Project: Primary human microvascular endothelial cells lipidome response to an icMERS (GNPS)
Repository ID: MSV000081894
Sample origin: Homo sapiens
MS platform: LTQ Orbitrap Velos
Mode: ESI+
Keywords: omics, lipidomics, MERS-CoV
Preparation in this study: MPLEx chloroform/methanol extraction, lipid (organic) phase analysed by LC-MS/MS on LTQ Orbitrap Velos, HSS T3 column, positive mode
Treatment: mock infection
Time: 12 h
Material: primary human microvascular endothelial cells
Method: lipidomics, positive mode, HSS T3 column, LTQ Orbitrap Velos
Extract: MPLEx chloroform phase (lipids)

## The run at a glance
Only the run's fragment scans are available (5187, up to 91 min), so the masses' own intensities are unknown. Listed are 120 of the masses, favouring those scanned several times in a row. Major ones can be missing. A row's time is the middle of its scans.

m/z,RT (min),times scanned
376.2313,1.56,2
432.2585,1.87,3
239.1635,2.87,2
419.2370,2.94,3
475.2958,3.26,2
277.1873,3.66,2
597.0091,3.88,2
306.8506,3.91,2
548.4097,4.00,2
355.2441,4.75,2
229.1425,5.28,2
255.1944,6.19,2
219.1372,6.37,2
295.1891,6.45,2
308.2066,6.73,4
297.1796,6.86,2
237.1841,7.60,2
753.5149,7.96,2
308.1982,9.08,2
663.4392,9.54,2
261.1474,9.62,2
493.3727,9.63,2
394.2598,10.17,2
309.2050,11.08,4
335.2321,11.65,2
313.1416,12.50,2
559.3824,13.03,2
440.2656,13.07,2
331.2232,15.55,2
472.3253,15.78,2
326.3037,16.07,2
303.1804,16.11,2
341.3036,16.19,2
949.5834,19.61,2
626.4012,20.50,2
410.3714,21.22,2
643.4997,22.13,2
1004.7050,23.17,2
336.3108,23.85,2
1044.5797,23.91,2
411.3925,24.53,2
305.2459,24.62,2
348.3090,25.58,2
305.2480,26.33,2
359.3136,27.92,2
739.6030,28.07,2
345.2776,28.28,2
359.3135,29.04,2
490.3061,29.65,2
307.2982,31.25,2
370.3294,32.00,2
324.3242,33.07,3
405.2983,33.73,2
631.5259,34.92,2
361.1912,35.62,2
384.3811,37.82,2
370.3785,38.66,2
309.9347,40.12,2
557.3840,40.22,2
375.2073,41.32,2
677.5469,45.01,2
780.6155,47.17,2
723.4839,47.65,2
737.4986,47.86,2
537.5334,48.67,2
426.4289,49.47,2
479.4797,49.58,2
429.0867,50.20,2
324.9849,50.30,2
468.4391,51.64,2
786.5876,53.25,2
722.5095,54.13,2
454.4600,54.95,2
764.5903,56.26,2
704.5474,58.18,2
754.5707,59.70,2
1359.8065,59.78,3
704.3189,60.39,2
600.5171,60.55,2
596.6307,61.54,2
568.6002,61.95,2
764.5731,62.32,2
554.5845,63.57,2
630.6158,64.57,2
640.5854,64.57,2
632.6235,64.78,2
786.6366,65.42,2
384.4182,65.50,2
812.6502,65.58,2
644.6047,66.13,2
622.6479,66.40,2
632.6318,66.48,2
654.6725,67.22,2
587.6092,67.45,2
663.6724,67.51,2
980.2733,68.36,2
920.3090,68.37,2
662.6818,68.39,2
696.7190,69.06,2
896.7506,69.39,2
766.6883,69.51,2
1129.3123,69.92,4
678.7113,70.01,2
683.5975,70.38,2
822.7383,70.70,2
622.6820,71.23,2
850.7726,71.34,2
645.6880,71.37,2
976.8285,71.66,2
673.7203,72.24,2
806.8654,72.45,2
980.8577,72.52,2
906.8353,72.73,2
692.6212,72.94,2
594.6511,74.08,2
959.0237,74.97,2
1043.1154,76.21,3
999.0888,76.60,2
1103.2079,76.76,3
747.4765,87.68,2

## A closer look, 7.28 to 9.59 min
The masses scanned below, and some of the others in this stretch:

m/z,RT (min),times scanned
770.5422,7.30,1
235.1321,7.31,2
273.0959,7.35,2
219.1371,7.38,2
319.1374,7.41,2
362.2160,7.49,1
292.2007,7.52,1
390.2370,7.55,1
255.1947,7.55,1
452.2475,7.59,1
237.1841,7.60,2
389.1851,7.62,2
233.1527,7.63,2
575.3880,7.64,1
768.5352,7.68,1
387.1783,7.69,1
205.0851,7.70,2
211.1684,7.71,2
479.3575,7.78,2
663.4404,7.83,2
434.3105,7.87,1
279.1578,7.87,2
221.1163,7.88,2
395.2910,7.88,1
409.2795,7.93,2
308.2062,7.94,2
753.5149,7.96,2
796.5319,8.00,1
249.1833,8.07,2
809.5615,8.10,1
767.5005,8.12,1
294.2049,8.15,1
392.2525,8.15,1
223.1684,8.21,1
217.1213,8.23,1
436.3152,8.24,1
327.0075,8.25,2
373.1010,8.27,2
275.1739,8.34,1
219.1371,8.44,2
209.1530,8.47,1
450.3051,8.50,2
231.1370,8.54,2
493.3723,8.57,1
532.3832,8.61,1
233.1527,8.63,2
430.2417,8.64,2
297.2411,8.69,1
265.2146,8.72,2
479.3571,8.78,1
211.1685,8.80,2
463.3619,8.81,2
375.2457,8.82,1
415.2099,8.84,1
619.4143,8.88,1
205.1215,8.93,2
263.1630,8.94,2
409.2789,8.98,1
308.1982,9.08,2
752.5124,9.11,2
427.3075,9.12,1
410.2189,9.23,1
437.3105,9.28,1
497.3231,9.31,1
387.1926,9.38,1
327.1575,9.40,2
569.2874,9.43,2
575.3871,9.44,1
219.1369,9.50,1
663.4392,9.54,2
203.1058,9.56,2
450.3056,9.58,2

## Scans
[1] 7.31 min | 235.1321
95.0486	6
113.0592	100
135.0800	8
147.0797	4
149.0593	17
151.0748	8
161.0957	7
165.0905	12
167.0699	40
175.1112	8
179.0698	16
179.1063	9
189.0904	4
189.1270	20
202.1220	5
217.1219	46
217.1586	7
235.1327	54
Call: The ion is C14H19O3+.
Peaks:
- 235.1327 C14H19O3+ (precursor)
- 217.1219 C14H17O2+ (H2O lost)
- 189.1270 C13H17O+ (CH2O2 lost)
- 189.0904 C12H13O2+ (C2H6O lost)
- 179.1063 C11H15O2+ (C3H4O lost)
- 179.0698 C10H11O3+ (C4H8 lost)
- 175.1112 C12H15O+ (C2H4O2 lost)
- 167.0699 C9H11O3+ (C5H8 lost)
- 165.0905 C10H13O2+ (C4H6O lost)
- 161.0957 C11H13O+ (C3H6O2 lost)
- 151.0748 C9H11O2+ (C5H8O lost)
- 149.0593 C9H9O2+ (C5H10O lost)
- 135.0800 C9H11O+ (C5H8O2 lost)
- 113.0592 C6H9O2+ (C8H10O lost)
- 95.0486 C6H7O+ (C8H12O2 lost)

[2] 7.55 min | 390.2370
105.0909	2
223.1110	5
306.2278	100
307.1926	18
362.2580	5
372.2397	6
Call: The ion is C21H32N3O4+. A better scan would help confirm this.
Peaks:
- 306.2278 C18H30N2O2+•

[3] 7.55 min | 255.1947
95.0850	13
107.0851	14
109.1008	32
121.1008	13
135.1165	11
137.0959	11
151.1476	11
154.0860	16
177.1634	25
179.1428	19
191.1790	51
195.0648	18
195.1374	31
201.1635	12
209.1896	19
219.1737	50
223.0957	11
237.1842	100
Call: C15H27O3+; most likely C15H26O3 as [M+H]+. No structure assigned.
Peaks:
- 237.1842 C15H25O2+ (H2O lost)
- 219.1737 C15H23O+ (2 H2O lost)
- 209.1896 C14H25O+ (CH2O2 lost)
- 201.1635 C15H21+ (3 H2O lost)
- 195.1374 C12H19O2+ (C3H8O lost)
- 191.1790 C14H23+ (CH2O2 + H2O lost)
- 179.1428 C12H19O+ (C3H8O2 lost)
- 177.1634 C13H21+ (C2H6O3 lost)
- 151.1476 C11H19+ (C4H8O3 lost)
- 137.0959 C9H13O+ (C6H14O2 lost)
- 135.1165 C10H15+ (C5H12O3 lost)
- 121.1008 C9H13+ (C6H14O3 lost)
- 109.1008 C8H13+ (C7H14O3 lost)
- 107.0851 C8H11+ (C7H16O3 lost)
- 95.0850 C7H11+ (C8H16O3 lost)

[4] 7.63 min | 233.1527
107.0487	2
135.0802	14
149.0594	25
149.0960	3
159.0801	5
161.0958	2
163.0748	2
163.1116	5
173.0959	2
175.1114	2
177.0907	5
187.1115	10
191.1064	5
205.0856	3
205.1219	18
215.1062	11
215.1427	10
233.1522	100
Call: The ion is C15H21O2+.
Peaks:
- 233.1522 C15H21O2+ (precursor)
- 215.1427 C15H19O+ (H2O lost)
- 205.1219 C13H17O2+ (C2H4 lost)
- 191.1064 C12H15O2+ (C3H6 lost)
- 187.1115 C13H15O+ (C2H6O lost)
- 177.0907 C11H13O2+ (C4H8 lost)
- 175.1114 C12H15O+ (C3H6O lost)
- 173.0959 C12H13O+ (C3H8O lost)
- 163.1116 C11H15O+ (C4H6O lost)
- 163.0748 C10H11O2+ (C5H10 lost)
- 161.0958 C11H13O+ (C4H8O lost)
- 159.0801 C11H11O+ (C4H10O lost)
- 149.0960 C10H13O+ (C5H8O lost)
- 149.0594 C9H9O2+ (C6H12 lost)
- 135.0802 C9H11O+ (C6H10O lost)
- 107.0487 C7H7O+ (C8H14O lost)

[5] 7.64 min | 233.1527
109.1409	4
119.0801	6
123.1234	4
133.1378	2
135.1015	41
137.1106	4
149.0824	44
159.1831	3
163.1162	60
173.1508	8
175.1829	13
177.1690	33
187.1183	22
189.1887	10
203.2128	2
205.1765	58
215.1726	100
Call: The ion is C15H21O2+. A better scan would help confirm this. Much of the strong signal is not assigned to this ion.

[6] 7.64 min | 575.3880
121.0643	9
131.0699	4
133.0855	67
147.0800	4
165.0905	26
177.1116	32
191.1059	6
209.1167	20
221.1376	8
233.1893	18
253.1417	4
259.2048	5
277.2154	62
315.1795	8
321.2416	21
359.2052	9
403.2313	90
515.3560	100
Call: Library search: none. Ranked ion formulas (unconfirmed): C29H55N2O9+, score 0.31. By mass alone: 133.0855 C6H13O3+.

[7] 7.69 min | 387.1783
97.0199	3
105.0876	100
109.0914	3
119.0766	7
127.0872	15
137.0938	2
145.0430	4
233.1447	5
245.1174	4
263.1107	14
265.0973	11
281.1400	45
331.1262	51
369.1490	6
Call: Tentative composition C22H27O6+. A better scan would help confirm this. Much of the strong signal is not assigned to this ion.

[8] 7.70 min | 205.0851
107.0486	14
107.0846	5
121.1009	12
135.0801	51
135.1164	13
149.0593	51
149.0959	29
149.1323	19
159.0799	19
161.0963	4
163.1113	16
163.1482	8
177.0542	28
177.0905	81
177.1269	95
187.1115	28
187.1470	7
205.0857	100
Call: Tentative composition C12H13O3+.
Peaks:
- 205.0857 C12H13O3+ (precursor)
- 177.0905 C11H13O2+ (CO lost)
- 177.0542 C10H9O3+ (C2H4 lost)
- 161.0963 C11H13O+ (CO2 lost)
- 159.0799 C11H11O+ (CH2O2 lost)
- 149.0959 C10H13O+ (C2O2 lost)
- 149.0593 C9H9O2+ (C3H4O lost)
- 135.0801 C9H11O+ (C3H2O2 lost)
- 121.1009 C9H13+ (C3O3 lost)
- 107.0846 C8H11+ (C4H2O3 lost)
- 107.0486 C7H7O+ (C5H6O2 lost)

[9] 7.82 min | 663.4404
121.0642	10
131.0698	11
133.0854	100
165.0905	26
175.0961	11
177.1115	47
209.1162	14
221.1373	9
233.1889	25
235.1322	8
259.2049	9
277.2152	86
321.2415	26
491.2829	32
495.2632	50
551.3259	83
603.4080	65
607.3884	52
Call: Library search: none. Formula: undetermined. By mass alone: 133.0854 C6H13O3+, 131.0698 C6H11O3+.

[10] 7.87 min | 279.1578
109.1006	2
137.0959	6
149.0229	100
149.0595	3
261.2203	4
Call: C16H23O4+; most likely C16H22O4 as [M+H]+. No structure assigned. Likely class: Benzene and substituted derivatives.
Peaks:
- 149.0229 C8H5O3+ (C8H18O lost)
- 137.0959 C9H13O+ (C7H10O3 lost)

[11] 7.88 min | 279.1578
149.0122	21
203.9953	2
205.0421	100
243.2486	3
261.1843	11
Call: The ion is C16H23O4+. A better scan would help confirm this. Much of the strong signal is not assigned to this ion.

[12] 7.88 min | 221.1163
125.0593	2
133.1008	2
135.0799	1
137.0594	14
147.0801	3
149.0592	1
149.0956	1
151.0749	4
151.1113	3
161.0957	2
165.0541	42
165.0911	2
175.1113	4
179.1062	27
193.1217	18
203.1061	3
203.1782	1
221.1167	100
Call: The ion is C13H17O3+.
Peaks:
- 221.1167 C13H17O3+ (precursor)
- 203.1061 C13H15O2+ (H2O lost)
- 193.1217 C12H17O2+ (CO lost)
- 179.1062 C11H15O2+ (C2H2O lost)
- 175.1113 C12H15O+ (CH2O2 lost)
- 165.0911 C10H13O2+ (C3H4O lost)
- 165.0541 C9H9O3+ (C4H8 lost)
- 161.0957 C11H13O+ (C2H4O2 lost)
- 151.1113 C10H15O+ (C3H2O2 lost)
- 151.0749 C9H11O2+ (C4H6O lost)
- 147.0801 C10H11O+ (C3H6O2 lost)
- 137.0594 C8H9O2+ (C5H8O lost)
- 133.1008 C10H13+ (C3H4O3 lost)
- 125.0593 C7H9O2+ (C6H8O lost)

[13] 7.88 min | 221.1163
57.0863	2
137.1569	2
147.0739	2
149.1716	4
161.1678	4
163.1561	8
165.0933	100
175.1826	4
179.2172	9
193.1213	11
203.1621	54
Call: The ion is C13H17O3+. A better scan would help confirm this. Much of the strong signal is not assigned to this ion.

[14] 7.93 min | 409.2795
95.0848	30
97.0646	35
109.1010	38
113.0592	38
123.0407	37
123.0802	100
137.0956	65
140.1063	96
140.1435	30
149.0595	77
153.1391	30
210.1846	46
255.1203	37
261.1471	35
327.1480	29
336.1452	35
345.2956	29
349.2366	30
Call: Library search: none. Ranked ion formulas (unconfirmed): C21H37N4O4+, score 0.15. By mass alone: 140.1435 C9H18N+, 137.0956 C9H13O+, 123.0802 C8H11O+, 113.0592 C6H9O2+, 109.1010 C8H13+, 97.0646 C6H9O+, 95.0848 C7H11+.

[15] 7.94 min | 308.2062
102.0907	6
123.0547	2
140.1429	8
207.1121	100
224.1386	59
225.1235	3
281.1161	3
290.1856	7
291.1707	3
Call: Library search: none. Formula: undetermined. By mass alone: 140.1429 C9H18N+.

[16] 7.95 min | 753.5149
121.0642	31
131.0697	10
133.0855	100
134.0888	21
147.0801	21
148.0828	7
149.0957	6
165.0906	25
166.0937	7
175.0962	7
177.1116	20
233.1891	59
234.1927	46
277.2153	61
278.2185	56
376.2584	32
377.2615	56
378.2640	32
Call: The ion at 377.2615 would be the monomer if this is a proton-bound dimer. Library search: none. Ranked ion formulas (unconfirmed): C41H74N2O8P+, score 0.15. By mass alone: 149.0957 C10H13O+, 133.0855 C6H13O3+.

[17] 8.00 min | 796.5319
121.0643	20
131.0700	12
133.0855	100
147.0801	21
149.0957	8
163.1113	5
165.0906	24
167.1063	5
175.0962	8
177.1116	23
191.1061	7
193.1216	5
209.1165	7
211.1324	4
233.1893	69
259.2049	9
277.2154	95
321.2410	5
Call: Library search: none. Formula: undetermined. By mass alone: 149.0957 C10H13O+, 133.0855 C6H13O3+, 131.0700 C6H11O3+, 121.0643 C8H9O+.

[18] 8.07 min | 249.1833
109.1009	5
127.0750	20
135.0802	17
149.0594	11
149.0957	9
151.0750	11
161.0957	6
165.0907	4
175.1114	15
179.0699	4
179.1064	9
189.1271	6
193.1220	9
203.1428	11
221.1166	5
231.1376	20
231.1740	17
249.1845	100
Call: C16H25O2+; most likely C16H24O2 as [M+H]+. No structure assigned.
Peaks:
- 249.1845 C16H25O2+ (precursor)
- 231.1740 C16H23O+ (H2O lost)
- 203.1428 C14H19O+ (C2H6O lost)
- 193.1220 C12H17O2+ (C4H8 lost)
- 189.1271 C13H17O+ (C3H8O lost)
- 179.1064 C11H15O2+ (C5H10 lost)
- 175.1114 C12H15O+ (C4H10O lost)
- 165.0907 C10H13O2+ (C6H12 lost)
- 161.0957 C11H13O+ (C5H12O lost)
- 151.0750 C9H11O2+ (C7H14 lost)
- 149.0957 C10H13O+ (C6H12O lost)
- 149.0594 C9H9O2+ (C7H16 lost)
- 135.0802 C9H11O+ (C7H14O lost)
- 127.0750 C7H11O2+ (C9H14 lost)
- 109.1009 C8H13+ (C8H12O2 lost)

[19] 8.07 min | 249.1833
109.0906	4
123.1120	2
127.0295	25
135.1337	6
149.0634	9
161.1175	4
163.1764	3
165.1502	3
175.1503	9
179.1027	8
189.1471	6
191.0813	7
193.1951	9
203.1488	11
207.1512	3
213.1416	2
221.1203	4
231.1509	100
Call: The ion is C16H25O2+. A better scan would help confirm this. Much of the strong signal is not assigned to this ion.

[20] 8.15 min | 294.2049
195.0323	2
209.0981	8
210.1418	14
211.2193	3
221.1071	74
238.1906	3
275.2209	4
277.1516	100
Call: Tentative composition C17H28NO3+. A better scan would help confirm this. Much of the strong signal is not assigned to this ion.

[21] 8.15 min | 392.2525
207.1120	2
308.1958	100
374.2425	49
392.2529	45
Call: C21H34N3O4+; most likely C21H33N3O4 as [M+H]+. No structure assigned. Likely class: Benzene and substituted derivatives.
Structure candidates for C21H33N3O4 [M+H]+, most likely first:
- CC(C)(C)C(=O)Nc1cc(NC(=O)C(C)(C)C)c(O)c(NC(=O)C(C)(C)C)c1 (in silico): 0.04
- CC(C)CC(=O)Nc1cc(NC(=O)CC(C)C)c(O)c(NC(=O)CC(C)C)c1 (in silico): 0.04
- CCCCC(=O)Nc1cc(NC(=O)CCCC)c(O)c(NC(=O)CCCC)c1 (in silico): 0.03
- not listed: 0.89
Peaks:
- 392.2529 C21H34N3O4+ (precursor)
- 374.2425 C21H32N3O3+ (H2O lost)
- 308.1958 C16H26N3O3+ (C5H8O lost)

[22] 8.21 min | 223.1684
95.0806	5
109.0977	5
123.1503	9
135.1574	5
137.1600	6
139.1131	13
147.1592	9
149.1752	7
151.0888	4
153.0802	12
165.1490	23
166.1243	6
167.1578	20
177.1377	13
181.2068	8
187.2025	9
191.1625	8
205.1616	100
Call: Tentative composition C14H23O2+.

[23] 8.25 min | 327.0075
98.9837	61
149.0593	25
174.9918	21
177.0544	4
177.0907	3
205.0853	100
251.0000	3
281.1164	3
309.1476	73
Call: The ion is C9H19Cl3O4P+. A better scan would help confirm this.

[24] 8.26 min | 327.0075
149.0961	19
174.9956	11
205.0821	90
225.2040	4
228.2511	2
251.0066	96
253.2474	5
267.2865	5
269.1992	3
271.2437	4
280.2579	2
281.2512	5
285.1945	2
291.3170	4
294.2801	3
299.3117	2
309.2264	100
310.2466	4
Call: The ion is C9H19Cl3O4P+. A better scan would help confirm this. Much of the strong signal is not assigned to this ion.

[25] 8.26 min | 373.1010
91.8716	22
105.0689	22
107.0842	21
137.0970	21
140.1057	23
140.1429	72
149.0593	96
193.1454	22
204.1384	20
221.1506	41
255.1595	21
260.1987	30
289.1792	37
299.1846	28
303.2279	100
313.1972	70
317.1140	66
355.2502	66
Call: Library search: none. Formula: undetermined. By mass alone: 140.1429 C9H18N+, 105.0689 C8H9+.

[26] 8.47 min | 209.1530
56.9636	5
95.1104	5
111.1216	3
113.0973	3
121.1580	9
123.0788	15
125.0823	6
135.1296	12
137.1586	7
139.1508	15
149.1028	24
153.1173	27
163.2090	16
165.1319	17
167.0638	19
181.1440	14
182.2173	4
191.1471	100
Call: Tentative composition C13H21O2+. A better scan would help confirm this. Much of the strong signal is not assigned to this ion.

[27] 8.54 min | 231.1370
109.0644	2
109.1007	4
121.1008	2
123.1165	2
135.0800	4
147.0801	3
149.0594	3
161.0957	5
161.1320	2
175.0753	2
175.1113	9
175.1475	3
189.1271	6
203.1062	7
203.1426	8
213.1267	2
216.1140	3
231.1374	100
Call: The ion is C15H19O2+.
Peaks:
- 231.1374 C15H19O2+ (precursor)
- 216.1140 C14H16O2+•
- 213.1267 C15H17O+ (H2O lost)
- 203.1426 C14H19O+ (CO lost)
- 203.1062 C13H15O2+ (C2H4 lost)
- 189.1271 C13H17O+ (C2H2O lost)
- 175.1475 C13H19+ (C2O2 lost)
- 175.1113 C12H15O+ (C3H4O lost)
- 175.0753 C11H11O2+ (C4H8 lost)
- 161.1320 C12H17+ (C3H2O2 lost)
- 161.0957 C11H13O+ (C4H6O lost)
- 149.0594 C9H9O2+ (C6H10 lost)
- 147.0801 C10H11O+ (C5H8O lost)
- 135.0800 C9H11O+ (C6H8O lost)
- 123.1165 C9H15+ (C6H4O2 lost)
- 121.1008 C9H13+ (C6H6O2 lost)
- 109.1007 C8H13+ (C7H6O2 lost)
- 109.0644 C7H9O+ (C8H10O lost)

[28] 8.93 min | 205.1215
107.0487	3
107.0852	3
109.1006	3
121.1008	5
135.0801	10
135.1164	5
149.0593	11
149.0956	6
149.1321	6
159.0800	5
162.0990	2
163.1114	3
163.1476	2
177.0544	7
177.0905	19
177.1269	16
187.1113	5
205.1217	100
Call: The ion is C13H17O2+.
Peaks:
- 205.1217 C13H17O2+ (precursor)
- 187.1113 C13H15O+ (H2O lost)
- 177.1269 C12H17O+ (CO lost)
- 177.0905 C11H13O2+ (C2H4 lost)
- 163.1114 C11H15O+ (C2H2O lost)
- 159.0800 C11H11O+ (C2H6O lost)
- 149.1321 C11H17+ (C2O2 lost)
- 149.0956 C10H13O+ (C3H4O lost)
- 149.0593 C9H9O2+ (C4H8 lost)
- 135.1164 C10H15+ (C3H2O2 lost)
- 135.0801 C9H11O+ (C4H6O lost)
- 121.1008 C9H13+ (C4H4O2 lost)
- 109.1006 C8H13+ (C5H4O2 lost)
- 107.0852 C8H11+ (C5H6O2 lost)
- 107.0487 C7H7O+ (C6H10O lost)

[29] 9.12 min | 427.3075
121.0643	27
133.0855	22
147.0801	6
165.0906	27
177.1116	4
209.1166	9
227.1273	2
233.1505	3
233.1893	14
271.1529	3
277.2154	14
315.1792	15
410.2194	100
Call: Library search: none. Formula: undetermined. By mass alone: 133.0855 C6H13O3+, 121.0643 C8H9O+.

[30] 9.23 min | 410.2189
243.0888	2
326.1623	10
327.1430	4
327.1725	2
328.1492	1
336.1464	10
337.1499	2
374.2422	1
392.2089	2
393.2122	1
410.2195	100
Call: Tentative composition C21H33ClN3O3+.
Peaks:
- 410.2195 C21H33ClN3O3+ (precursor)
- 392.2089 C21H31ClN3O2+ (H2O lost)
- 374.2422 C21H32N3O3+ (HCl lost)
- 336.1464 C17H23ClN3O2+ (C4H10O lost)
- 327.1725 C18H28ClO3+ (C3H5N3 lost)
- 326.1623 C16H25ClN3O2+ (C5H8O lost)
- 243.0888 C11H16ClN2O2+ (C10H17NO lost)

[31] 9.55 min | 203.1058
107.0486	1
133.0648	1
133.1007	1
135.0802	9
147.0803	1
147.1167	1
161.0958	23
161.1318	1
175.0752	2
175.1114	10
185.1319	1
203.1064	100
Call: The ion is C13H15O2+.
Peaks:
- 203.1064 C13H15O2+ (precursor)
- 175.1114 C12H15O+ (CO lost)
- 175.0752 C11H11O2+ (C2H4 lost)
- 161.0958 C11H13O+ (C2H2O lost)
- 147.1167 C11H15+ (C2O2 lost)
- 147.0803 C10H11O+ (C3H4O lost)
- 135.0802 C9H11O+ (C4H4O lost)
- 133.1007 C10H13+ (C3H2O2 lost)
- 133.0648 C9H9O+ (C4H6O lost)
- 107.0486 C7H7O+ (C6H8O lost)

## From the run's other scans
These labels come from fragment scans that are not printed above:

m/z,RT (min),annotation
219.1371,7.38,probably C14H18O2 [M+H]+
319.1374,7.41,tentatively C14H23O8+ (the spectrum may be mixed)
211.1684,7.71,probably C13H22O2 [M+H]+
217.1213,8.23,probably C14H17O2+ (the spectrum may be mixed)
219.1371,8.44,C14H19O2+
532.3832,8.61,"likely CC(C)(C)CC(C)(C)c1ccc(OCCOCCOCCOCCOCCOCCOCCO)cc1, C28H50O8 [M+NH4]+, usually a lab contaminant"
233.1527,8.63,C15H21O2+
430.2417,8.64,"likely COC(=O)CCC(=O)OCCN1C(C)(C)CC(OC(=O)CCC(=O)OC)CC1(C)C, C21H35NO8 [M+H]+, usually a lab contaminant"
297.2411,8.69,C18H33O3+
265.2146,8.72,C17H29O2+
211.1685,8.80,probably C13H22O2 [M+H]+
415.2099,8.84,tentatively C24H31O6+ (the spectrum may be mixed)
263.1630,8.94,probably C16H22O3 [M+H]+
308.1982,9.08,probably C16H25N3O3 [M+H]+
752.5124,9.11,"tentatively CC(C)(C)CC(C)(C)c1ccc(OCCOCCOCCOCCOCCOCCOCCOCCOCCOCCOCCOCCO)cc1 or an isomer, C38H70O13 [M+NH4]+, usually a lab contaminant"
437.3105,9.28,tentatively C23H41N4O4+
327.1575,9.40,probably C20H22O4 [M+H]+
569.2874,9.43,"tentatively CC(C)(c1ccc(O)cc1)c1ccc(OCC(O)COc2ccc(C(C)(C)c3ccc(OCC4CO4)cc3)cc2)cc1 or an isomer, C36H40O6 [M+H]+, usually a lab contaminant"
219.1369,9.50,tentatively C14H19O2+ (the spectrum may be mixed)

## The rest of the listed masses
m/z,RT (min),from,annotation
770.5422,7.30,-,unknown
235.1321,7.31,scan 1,C14H19O3+
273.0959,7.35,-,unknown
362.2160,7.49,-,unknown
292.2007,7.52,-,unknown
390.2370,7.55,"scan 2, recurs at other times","probably C21H32N3O4+ (perhaps background, or a peak's tail)"
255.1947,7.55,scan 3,probably C15H26O3 [M+H]+
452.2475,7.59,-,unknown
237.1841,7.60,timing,probably [M+H-H2O]+ of the molecule that gives 255.1947 (C15H26O3)
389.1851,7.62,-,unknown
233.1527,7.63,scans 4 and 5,C15H21O2+
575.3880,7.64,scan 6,unknown
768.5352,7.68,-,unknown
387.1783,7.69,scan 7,tentatively C22H27O6+ (the spectrum may be mixed)
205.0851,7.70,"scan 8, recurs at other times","tentatively C12H13O3+ (perhaps background, or a peak's tail)"
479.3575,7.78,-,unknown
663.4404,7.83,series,"probably an ethoxylated polymer, in a series with steps of C2H4O"
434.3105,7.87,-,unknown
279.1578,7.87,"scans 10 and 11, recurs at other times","probably C16H22O4 [M+H]+ (perhaps background, or a peak's tail)"
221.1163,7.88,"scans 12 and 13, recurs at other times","C13H17O3+ (perhaps background, or a peak's tail)"
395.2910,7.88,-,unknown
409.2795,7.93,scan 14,unknown
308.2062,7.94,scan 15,unknown
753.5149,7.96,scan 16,unknown
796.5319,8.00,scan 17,unknown
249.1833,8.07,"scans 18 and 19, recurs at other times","probably C16H24O2 [M+H]+ (perhaps background, or a peak's tail)"
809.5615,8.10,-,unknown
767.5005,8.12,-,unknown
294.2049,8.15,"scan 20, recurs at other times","tentatively C17H28NO3+ (the spectrum may be mixed) (perhaps background, or a peak's tail)"
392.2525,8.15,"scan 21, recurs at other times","probably C21H33N3O4 [M+H]+ (perhaps background, or a peak's tail)"
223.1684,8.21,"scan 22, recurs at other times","tentatively C14H23O2+ (perhaps background, or a peak's tail)"
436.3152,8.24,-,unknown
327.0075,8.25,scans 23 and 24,probably C9H19Cl3O4P+
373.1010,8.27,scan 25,unknown
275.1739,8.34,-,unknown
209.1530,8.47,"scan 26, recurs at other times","tentatively C13H21O2+ (the spectrum may be mixed) (perhaps background, or a peak's tail)"
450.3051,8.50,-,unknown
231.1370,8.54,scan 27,C15H19O2+
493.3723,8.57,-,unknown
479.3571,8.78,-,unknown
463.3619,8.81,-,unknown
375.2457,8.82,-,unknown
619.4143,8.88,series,"probably an ethoxylated polymer, in a series with steps of C2H4O"
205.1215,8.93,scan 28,C13H17O2+
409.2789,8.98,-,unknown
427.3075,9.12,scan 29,unknown
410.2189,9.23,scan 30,tentatively C21H33ClN3O3+
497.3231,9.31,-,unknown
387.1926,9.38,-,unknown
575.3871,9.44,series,"probably an ethoxylated polymer, in a series with steps of C2H4O"
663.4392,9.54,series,"probably an ethoxylated polymer, in a series with steps of C2H4O"
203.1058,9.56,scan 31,C13H15O2+
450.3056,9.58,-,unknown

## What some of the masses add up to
- At 7.55 min, 2 masses probably come from one molecule, C15H26O3: 255.1947 [M+H]+ and 237.1841 [M+H-H2O]+.